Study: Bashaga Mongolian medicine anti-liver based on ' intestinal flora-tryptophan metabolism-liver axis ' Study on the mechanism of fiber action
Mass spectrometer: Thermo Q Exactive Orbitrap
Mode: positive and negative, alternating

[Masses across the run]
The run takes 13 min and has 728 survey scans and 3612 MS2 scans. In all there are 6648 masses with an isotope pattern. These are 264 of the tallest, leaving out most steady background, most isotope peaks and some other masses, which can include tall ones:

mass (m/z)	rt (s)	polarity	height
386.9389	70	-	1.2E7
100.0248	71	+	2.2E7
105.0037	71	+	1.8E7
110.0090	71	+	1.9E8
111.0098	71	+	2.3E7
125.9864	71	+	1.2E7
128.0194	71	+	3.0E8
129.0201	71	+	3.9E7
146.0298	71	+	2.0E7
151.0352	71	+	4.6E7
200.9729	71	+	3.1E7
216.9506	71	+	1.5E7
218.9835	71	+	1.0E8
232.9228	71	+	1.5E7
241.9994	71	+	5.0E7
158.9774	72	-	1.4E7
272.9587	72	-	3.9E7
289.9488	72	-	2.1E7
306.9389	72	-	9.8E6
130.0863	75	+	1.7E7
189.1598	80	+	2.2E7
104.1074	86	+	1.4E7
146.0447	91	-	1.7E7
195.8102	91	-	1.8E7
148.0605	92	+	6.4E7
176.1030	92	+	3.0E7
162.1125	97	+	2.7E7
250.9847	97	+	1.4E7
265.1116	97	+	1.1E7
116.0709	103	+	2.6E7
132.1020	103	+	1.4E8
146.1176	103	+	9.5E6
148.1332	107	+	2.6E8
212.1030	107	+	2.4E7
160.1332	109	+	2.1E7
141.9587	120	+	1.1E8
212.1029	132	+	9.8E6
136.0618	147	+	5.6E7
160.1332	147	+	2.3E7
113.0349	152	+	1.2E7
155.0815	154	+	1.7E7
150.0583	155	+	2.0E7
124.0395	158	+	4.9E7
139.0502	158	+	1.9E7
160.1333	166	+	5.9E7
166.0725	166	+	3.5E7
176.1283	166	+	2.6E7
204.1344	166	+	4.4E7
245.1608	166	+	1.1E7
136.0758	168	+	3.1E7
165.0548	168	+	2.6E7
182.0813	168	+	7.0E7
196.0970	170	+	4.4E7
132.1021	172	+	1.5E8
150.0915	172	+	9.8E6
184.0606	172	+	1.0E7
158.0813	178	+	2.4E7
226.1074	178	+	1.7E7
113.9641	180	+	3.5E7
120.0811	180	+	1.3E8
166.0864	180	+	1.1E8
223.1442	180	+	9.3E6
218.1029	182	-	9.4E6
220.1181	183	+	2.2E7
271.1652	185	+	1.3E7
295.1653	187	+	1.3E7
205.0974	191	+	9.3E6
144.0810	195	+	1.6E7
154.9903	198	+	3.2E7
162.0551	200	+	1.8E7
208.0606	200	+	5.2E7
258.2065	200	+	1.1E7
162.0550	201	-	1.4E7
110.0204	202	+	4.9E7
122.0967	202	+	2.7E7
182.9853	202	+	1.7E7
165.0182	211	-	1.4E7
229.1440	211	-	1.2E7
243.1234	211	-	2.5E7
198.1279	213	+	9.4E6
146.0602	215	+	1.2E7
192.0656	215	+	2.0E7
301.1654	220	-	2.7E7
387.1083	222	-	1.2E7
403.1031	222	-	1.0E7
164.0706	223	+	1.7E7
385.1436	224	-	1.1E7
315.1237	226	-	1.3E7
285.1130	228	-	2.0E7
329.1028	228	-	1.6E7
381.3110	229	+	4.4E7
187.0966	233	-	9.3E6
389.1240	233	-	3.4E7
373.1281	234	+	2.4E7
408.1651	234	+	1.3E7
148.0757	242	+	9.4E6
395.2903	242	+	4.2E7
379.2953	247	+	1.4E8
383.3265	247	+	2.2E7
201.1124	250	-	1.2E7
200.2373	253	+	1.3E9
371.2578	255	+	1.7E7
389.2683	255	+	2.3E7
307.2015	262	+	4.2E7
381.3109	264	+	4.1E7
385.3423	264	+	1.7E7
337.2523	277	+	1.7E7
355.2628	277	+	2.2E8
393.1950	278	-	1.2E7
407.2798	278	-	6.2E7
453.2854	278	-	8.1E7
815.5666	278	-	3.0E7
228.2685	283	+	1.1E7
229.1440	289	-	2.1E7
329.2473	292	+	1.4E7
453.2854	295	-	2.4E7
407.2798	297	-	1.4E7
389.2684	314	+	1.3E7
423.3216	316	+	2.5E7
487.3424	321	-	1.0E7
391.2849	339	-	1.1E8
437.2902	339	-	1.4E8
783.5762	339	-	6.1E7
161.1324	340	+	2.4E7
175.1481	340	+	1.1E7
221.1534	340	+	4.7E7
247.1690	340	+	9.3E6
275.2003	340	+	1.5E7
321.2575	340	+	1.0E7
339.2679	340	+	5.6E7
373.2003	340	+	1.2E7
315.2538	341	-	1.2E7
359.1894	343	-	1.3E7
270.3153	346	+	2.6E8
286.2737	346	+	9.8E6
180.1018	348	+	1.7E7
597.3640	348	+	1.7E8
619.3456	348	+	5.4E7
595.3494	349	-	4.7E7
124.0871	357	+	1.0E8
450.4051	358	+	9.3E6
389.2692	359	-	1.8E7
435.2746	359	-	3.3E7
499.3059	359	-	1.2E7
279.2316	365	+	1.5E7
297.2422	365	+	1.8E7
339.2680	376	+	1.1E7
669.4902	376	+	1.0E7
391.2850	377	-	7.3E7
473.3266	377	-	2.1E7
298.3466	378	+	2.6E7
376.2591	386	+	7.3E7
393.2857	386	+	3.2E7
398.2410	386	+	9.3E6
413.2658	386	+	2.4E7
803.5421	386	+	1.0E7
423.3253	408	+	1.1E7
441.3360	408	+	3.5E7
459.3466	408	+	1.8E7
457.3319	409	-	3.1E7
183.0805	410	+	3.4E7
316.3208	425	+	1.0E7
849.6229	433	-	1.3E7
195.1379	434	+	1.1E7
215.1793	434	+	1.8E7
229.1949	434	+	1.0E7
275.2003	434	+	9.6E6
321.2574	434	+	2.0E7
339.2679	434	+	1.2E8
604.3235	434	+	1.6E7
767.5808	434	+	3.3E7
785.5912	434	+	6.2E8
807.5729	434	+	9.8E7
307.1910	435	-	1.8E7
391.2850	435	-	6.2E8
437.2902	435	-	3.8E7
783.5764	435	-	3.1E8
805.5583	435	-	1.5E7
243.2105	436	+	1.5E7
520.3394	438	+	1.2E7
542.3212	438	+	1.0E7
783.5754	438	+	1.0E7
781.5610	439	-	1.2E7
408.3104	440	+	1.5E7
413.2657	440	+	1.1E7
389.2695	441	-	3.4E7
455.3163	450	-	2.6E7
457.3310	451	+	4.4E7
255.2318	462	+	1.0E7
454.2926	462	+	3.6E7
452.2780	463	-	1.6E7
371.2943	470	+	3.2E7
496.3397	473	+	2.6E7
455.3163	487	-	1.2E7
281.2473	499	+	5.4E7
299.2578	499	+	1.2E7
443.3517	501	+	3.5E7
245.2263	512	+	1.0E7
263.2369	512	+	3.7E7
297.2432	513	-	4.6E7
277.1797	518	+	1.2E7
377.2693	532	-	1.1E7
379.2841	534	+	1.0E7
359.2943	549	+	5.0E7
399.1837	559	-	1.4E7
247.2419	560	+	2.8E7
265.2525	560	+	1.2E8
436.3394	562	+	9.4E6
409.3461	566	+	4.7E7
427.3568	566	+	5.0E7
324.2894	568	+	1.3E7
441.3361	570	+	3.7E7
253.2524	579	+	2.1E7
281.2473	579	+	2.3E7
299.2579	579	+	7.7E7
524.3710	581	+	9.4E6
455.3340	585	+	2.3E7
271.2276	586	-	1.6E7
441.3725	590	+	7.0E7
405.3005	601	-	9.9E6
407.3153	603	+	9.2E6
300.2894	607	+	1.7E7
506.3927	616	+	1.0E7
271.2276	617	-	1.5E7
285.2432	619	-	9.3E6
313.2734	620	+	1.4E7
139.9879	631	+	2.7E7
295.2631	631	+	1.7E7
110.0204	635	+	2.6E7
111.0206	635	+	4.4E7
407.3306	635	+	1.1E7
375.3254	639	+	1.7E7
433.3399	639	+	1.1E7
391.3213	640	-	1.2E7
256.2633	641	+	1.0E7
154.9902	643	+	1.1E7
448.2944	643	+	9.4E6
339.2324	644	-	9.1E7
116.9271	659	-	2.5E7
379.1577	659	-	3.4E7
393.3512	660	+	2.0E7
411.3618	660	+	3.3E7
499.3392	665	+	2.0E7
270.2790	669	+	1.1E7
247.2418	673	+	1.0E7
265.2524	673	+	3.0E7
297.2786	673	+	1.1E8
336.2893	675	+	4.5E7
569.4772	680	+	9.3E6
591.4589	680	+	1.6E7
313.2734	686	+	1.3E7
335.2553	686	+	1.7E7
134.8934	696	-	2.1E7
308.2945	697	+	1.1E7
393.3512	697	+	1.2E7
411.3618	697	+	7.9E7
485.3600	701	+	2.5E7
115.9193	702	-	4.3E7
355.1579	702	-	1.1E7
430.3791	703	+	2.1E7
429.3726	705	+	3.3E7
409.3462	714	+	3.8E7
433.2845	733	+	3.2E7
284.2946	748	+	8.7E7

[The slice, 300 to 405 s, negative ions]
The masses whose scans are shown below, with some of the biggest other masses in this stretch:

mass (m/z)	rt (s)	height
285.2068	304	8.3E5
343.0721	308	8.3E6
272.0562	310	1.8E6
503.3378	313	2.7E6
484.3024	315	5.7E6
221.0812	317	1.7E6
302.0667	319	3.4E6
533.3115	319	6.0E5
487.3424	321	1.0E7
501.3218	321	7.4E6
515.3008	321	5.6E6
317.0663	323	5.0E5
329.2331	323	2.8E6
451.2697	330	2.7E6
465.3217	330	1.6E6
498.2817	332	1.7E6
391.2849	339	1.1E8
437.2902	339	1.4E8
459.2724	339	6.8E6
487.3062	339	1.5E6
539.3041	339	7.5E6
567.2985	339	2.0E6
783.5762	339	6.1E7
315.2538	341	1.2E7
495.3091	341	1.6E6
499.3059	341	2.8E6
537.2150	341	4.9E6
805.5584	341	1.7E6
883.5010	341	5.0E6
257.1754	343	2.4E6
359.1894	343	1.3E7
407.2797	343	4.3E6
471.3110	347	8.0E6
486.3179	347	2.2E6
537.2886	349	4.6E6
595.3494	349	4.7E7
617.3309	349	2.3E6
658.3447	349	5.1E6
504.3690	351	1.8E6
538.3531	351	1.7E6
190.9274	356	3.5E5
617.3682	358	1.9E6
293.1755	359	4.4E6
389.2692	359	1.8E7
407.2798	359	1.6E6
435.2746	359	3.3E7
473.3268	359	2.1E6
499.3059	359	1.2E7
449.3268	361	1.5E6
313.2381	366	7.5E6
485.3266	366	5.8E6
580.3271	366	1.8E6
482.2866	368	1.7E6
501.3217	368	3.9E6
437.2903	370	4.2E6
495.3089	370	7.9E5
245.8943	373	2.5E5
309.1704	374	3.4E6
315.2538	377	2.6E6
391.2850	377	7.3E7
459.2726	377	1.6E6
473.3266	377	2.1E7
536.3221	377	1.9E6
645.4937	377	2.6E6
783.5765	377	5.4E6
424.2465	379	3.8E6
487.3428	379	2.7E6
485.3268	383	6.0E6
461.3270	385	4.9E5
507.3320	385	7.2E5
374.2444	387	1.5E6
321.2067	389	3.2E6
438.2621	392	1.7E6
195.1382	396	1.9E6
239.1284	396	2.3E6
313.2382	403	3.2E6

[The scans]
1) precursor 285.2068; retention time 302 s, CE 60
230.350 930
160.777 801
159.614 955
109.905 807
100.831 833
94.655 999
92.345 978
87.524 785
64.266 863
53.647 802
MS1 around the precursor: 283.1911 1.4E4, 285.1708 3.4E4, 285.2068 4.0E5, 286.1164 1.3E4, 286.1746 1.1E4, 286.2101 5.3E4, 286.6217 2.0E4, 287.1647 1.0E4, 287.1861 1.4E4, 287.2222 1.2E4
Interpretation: The ion is C16H29O4-. Much of the strong signal is not assigned to this ion.

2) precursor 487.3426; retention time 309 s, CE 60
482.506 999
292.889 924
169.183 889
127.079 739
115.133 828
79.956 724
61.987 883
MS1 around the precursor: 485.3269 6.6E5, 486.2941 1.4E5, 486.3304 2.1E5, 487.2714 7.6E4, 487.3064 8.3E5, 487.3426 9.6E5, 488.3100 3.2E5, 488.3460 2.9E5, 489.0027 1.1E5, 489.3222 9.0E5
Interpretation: Ion formula probably C30H47O5-. Much of the strong signal is not assigned to this ion.

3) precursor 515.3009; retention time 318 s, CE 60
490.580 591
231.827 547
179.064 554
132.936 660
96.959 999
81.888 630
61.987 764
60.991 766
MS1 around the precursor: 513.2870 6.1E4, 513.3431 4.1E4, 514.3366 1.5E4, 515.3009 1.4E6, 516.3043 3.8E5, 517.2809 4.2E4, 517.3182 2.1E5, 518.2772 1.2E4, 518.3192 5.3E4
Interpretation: Ion formula probably C30H43O7-. A better scan would help confirm this. Much of the strong signal is not assigned to this ion.

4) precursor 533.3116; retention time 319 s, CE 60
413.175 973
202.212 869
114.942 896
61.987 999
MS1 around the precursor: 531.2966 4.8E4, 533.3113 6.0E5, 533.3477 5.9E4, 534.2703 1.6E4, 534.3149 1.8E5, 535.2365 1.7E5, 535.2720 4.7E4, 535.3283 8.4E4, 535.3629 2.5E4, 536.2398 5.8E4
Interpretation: Ion formula probably C30H45O8-. Another ion of the same compound would help confirm this. Much of the strong signal is not assigned to this ion.

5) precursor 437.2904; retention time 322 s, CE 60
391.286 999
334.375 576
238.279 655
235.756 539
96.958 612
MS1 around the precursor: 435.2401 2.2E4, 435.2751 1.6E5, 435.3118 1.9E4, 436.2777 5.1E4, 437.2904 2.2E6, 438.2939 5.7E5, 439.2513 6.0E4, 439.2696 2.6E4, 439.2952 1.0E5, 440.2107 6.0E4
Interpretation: The ion is C25H41O6-. Much of the strong signal is not assigned to this ion.

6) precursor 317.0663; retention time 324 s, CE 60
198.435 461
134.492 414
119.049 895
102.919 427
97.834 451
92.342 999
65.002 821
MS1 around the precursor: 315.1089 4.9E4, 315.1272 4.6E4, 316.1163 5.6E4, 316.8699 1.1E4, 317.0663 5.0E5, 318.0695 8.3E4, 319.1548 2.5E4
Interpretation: Ion formula probably C16H13O7-. Much of the strong signal is not assigned to this ion.

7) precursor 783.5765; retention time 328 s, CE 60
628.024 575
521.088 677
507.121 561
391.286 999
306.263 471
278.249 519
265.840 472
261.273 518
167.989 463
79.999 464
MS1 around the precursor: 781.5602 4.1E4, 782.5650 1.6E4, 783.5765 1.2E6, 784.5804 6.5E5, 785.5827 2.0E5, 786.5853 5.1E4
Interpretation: Comes out with scan 5, and the two masses fit one molecule, C24H40O4, as [M+HCOO]- there and [2M-H]- here. The ion is then C48H79O8-.

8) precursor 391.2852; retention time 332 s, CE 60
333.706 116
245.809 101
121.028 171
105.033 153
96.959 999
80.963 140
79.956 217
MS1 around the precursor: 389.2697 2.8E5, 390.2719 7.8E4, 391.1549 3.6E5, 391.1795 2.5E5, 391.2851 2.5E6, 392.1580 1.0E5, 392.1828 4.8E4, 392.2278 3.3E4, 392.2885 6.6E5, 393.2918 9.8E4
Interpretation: Appears at about the same time as scan 5, and the two masses fit one molecule, C24H40O4, as [M+HCOO]- there and [M-H]- here. That would make the ion C24H39O4-.

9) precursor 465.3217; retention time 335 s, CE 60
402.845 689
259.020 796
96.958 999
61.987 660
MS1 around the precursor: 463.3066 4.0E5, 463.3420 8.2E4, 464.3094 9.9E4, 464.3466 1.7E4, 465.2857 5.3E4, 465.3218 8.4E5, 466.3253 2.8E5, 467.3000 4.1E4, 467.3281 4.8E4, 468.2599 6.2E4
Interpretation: Ion formula probably C27H45O6-. Much of the strong signal is not assigned to this ion.

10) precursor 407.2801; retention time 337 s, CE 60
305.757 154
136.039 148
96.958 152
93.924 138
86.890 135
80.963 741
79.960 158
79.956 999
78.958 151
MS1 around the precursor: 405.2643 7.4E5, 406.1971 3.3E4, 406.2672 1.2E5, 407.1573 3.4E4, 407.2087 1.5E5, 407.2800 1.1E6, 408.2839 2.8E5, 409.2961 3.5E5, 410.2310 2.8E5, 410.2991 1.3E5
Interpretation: Ion formula probably C24H39O5-. A better scan would help confirm this. Much of the strong signal is not assigned to this ion.

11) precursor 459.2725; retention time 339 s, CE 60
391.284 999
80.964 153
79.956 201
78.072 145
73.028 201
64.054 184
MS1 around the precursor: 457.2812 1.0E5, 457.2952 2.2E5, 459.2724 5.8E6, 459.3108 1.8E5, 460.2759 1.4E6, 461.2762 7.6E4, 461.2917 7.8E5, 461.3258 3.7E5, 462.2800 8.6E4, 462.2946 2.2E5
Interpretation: This mass peaks at the same time as that of scan 5, and the two masses fit one molecule, C24H40O4, as [M+HCOO]- there and [M-H+HCOONa]- here. The ion is then C25H40NaO6-.

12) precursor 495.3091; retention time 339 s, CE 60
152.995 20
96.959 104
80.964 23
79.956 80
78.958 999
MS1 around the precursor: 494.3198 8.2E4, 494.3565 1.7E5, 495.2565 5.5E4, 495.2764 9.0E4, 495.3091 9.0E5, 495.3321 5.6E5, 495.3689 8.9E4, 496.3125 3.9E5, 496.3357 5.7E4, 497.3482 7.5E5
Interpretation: Ion formula probably C29H44NaO5-. Another ion of the same compound would help confirm this. Much of the strong signal is not assigned to this ion.

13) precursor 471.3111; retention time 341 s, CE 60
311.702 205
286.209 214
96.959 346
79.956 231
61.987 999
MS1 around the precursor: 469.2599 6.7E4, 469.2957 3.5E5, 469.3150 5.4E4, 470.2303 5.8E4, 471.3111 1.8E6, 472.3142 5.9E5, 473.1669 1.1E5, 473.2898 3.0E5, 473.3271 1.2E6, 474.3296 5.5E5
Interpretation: Ion formula probably C29H43O5-. A better scan would help confirm this. Much of the strong signal is not assigned to this ion.

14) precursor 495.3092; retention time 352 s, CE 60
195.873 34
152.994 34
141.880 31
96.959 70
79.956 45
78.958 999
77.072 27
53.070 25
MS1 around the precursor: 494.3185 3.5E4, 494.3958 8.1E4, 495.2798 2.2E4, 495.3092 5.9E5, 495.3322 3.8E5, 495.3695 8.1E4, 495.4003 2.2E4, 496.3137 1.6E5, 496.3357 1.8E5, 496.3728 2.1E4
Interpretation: Ion formula probably C29H44NaO5-. Another ion of the same compound would help confirm this. Much of the strong signal is not assigned to this ion.

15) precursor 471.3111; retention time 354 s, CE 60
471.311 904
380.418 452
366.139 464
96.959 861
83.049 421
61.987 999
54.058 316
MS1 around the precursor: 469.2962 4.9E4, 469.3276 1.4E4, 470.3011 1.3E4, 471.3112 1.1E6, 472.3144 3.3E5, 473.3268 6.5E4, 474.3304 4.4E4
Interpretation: Ion formula probably C29H43O5-. A better scan would help confirm this. Much of the strong signal is not assigned to this ion.

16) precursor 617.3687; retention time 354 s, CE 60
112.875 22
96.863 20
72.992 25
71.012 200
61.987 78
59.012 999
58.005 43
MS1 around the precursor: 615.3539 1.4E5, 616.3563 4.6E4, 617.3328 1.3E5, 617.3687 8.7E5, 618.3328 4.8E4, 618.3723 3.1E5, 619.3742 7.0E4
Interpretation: Ion formula probably C35H53O9-. Much of the strong signal is not assigned to this ion.

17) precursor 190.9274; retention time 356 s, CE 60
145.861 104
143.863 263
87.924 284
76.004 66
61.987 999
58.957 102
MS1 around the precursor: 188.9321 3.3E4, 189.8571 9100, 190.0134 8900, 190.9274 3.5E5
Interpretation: Reads as inorganic or metal-containing ion. Confidence 0.80.

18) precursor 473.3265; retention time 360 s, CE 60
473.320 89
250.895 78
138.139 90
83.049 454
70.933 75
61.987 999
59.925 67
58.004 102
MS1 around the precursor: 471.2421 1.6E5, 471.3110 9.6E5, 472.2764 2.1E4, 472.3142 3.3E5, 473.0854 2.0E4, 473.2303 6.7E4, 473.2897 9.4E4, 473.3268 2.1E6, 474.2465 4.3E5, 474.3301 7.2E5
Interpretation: Ion formula probably C29H45O5-. A better scan would help confirm this. Much of the strong signal is not assigned to this ion.

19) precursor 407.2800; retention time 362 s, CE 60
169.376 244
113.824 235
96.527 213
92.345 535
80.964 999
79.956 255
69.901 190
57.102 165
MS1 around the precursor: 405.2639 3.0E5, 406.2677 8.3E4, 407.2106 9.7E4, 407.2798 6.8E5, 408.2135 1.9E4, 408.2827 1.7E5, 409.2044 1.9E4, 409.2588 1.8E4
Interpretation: Ion formula probably C24H39O5-. Much of the strong signal is not assigned to this ion.

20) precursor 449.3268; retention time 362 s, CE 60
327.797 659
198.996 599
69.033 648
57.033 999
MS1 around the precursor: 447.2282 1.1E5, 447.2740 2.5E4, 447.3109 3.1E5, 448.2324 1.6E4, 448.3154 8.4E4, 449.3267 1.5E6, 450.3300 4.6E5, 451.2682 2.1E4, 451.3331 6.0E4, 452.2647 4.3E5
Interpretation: Ion formula probably C27H45O5-. Much of the strong signal is not assigned to this ion.

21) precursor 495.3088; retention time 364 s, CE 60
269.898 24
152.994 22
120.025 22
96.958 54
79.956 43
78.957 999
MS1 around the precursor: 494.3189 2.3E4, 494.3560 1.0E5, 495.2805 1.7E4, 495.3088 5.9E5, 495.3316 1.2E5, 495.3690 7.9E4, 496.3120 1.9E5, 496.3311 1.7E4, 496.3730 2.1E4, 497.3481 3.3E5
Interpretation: Ion formula probably C29H44NaO5-. Another ion of the same compound would help confirm this. Much of the strong signal is not assigned to this ion.

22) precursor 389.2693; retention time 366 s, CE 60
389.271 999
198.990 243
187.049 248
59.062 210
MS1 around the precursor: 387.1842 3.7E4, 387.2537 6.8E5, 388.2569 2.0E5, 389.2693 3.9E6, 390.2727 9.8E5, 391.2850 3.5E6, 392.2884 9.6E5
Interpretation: Ion formula probably C24H37O4-.

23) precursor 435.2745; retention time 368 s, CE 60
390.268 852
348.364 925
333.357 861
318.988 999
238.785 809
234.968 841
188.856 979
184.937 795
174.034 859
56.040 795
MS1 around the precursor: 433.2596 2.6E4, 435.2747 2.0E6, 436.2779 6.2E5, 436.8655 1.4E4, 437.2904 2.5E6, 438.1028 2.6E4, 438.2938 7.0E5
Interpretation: The ion is C25H39O6-. A better scan would help confirm this. Much of the strong signal is not assigned to this ion.

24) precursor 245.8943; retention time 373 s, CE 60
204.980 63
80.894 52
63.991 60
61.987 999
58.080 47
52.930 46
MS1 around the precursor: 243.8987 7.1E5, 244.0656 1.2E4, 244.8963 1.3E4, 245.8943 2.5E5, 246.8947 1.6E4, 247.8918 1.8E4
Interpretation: Reads as inorganic or metal-containing ion. Confidence 0.65.

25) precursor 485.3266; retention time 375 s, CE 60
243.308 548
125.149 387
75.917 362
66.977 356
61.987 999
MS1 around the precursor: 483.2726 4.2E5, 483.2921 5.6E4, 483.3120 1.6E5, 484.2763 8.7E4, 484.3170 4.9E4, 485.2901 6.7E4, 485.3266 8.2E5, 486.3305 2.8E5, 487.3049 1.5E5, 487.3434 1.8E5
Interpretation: Ion formula probably C30H45O5-. Much of the strong signal is not assigned to this ion.

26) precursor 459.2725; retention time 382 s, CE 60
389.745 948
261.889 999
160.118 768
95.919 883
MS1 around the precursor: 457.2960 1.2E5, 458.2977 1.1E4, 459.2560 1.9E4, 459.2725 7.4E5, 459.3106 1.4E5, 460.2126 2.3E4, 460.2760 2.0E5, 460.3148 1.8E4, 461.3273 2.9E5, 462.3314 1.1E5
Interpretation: The ion is C25H40NaO6-. Another ion of the same compound would help confirm this. Much of the strong signal is not assigned to this ion.

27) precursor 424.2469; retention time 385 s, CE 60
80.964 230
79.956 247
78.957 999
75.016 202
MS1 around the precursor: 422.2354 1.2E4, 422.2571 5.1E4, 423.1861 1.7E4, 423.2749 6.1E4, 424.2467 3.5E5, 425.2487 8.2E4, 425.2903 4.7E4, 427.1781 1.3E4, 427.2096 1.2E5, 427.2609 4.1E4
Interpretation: Ion formula probably C19H39NO7P-. Much of the strong signal is not assigned to this ion.

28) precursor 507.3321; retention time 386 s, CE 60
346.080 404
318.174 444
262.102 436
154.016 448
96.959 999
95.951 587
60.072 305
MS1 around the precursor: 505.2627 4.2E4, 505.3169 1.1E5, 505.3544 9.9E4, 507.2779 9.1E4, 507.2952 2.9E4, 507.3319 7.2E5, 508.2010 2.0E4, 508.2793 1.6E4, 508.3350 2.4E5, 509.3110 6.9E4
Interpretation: Ion formula probably C29H47O7-. Another ion of the same compound would help confirm this. Much of the strong signal is not assigned to this ion.

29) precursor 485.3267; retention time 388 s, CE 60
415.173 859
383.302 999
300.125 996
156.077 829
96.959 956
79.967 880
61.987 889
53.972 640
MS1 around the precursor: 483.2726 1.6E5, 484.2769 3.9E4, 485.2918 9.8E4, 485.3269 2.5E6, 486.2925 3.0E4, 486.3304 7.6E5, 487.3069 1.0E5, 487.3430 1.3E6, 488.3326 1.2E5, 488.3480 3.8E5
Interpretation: Ion formula probably C30H45O5-. A better scan would help confirm this. Much of the strong signal is not assigned to this ion.

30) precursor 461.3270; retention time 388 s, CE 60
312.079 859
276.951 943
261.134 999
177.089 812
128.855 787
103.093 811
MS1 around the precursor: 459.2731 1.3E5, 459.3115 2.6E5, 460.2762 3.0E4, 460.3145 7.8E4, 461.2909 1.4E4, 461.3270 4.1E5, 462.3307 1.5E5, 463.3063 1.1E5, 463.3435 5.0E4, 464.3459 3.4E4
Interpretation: Ion formula probably C28H45O5-. A better scan would help confirm this. Much of the strong signal is not assigned to this ion.

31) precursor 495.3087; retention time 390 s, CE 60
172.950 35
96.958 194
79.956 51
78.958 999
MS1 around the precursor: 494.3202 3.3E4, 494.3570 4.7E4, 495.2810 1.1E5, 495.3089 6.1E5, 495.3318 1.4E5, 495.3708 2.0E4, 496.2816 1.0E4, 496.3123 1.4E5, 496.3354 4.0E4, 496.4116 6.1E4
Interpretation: Ion formula probably C29H44NaO5-. Another ion of the same compound would help confirm this. Much of the strong signal is not assigned to this ion.

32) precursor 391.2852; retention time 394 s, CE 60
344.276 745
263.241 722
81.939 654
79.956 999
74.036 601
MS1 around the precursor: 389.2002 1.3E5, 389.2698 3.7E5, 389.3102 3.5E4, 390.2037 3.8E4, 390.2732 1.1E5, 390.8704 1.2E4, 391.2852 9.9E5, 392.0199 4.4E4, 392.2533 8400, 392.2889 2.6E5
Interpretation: The ion is C24H39O4-. Much of the strong signal is not assigned to this ion.

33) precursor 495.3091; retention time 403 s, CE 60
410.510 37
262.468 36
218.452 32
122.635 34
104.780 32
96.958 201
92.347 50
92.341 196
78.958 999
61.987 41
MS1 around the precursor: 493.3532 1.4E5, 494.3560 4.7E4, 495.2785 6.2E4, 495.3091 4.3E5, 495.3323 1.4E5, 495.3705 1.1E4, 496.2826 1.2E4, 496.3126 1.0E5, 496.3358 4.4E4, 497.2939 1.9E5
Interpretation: Ion formula probably C29H44NaO5-. Another ion of the same compound would help confirm this. Much of the strong signal is not assigned to this ion.

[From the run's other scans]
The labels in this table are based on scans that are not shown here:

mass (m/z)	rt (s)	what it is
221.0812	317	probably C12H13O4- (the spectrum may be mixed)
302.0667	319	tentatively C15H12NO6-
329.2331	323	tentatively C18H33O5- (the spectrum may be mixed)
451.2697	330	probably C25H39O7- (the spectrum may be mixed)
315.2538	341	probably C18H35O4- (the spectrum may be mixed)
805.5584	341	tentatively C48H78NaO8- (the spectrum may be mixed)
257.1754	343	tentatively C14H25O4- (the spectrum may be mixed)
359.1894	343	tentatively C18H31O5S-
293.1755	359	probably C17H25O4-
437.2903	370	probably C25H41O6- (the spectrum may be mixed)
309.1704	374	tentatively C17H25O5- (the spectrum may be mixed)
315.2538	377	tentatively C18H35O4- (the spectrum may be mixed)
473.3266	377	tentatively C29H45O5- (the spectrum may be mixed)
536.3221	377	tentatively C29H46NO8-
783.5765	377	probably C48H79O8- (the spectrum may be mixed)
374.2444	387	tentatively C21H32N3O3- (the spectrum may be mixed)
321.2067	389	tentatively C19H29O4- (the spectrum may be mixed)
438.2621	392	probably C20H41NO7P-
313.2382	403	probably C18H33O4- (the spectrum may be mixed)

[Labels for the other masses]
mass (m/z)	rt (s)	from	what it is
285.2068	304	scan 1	probably C16H29O4- (the spectrum may be mixed)
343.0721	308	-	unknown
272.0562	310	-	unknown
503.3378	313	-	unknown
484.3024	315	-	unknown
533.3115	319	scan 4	tentatively C30H45O8- (the spectrum may be mixed)
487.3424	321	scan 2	tentatively C30H47O5- (the spectrum may be mixed)
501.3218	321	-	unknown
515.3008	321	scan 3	tentatively C30H43O7- (the spectrum may be mixed)
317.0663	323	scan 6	tentatively C16H13O7- (the spectrum may be mixed)
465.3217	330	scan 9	tentatively C27H45O6- (the spectrum may be mixed)
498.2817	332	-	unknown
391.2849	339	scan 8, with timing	probably [M-H]- of the molecule that gives 437.2902 (C24H40O4)
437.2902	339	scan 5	probably C25H41O6- (the spectrum may be mixed), which with 391.2849, 459.2724 and 783.5762 fits [M+HCOO]- of C24H40O4
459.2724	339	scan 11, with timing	probably [M-H+HCOONa]- of the molecule that gives 437.2902 (C24H40O4)
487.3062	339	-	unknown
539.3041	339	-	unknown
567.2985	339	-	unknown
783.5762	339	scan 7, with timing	probably [2M-H]- of the molecule that gives 437.2902 (C24H40O4)
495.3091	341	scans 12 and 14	tentatively C29H44NaO5- (the spectrum may be mixed)
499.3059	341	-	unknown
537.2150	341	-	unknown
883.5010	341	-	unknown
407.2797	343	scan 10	tentatively C24H39O5- (the spectrum may be mixed)
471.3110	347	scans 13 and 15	tentatively C29H43O5- (the spectrum may be mixed)
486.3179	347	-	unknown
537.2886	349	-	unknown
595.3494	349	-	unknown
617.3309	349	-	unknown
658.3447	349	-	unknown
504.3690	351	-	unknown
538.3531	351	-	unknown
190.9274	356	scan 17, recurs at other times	probably an inorganic or metal-containing ion (perhaps background, or a peak's tail)
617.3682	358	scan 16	tentatively C35H53O9- (the spectrum may be mixed)
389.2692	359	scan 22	tentatively C24H37O4-
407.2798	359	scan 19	tentatively C24H39O5- (the spectrum may be mixed)
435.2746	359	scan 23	probably C25H39O6- (the spectrum may be mixed)
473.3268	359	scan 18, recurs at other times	tentatively C29H45O5- (the spectrum may be mixed) (perhaps background, or a peak's tail)
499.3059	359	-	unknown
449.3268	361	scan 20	tentatively C27H45O5- (the spectrum may be mixed)
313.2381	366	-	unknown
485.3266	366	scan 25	tentatively C30H45O5- (the spectrum may be mixed)
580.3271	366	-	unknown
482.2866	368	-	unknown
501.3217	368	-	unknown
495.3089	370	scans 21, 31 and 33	tentatively C29H44NaO5- (the spectrum may be mixed)
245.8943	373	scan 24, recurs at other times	probably an inorganic or metal-containing ion (perhaps background, or a peak's tail)
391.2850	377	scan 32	probably C24H39O4- (the spectrum may be mixed)
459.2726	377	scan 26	probably C25H40NaO6- (the spectrum may be mixed)
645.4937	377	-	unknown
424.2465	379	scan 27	tentatively C19H39NO7P- (the spectrum may be mixed)
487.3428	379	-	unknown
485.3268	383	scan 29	tentatively C30H45O5- (the spectrum may be mixed)
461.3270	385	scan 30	tentatively C28H45O5- (the spectrum may be mixed)
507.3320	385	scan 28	tentatively C29H47O7- (the spectrum may be mixed)
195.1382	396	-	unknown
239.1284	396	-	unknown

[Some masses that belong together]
- At 339 s, 4 masses probably come from one molecule, C24H40O4: 437.2902 [M+HCOO]-, 391.2849 [M-H]-, 459.2724 [M-H+HCOONa]- and 783.5762 [2M-H]-.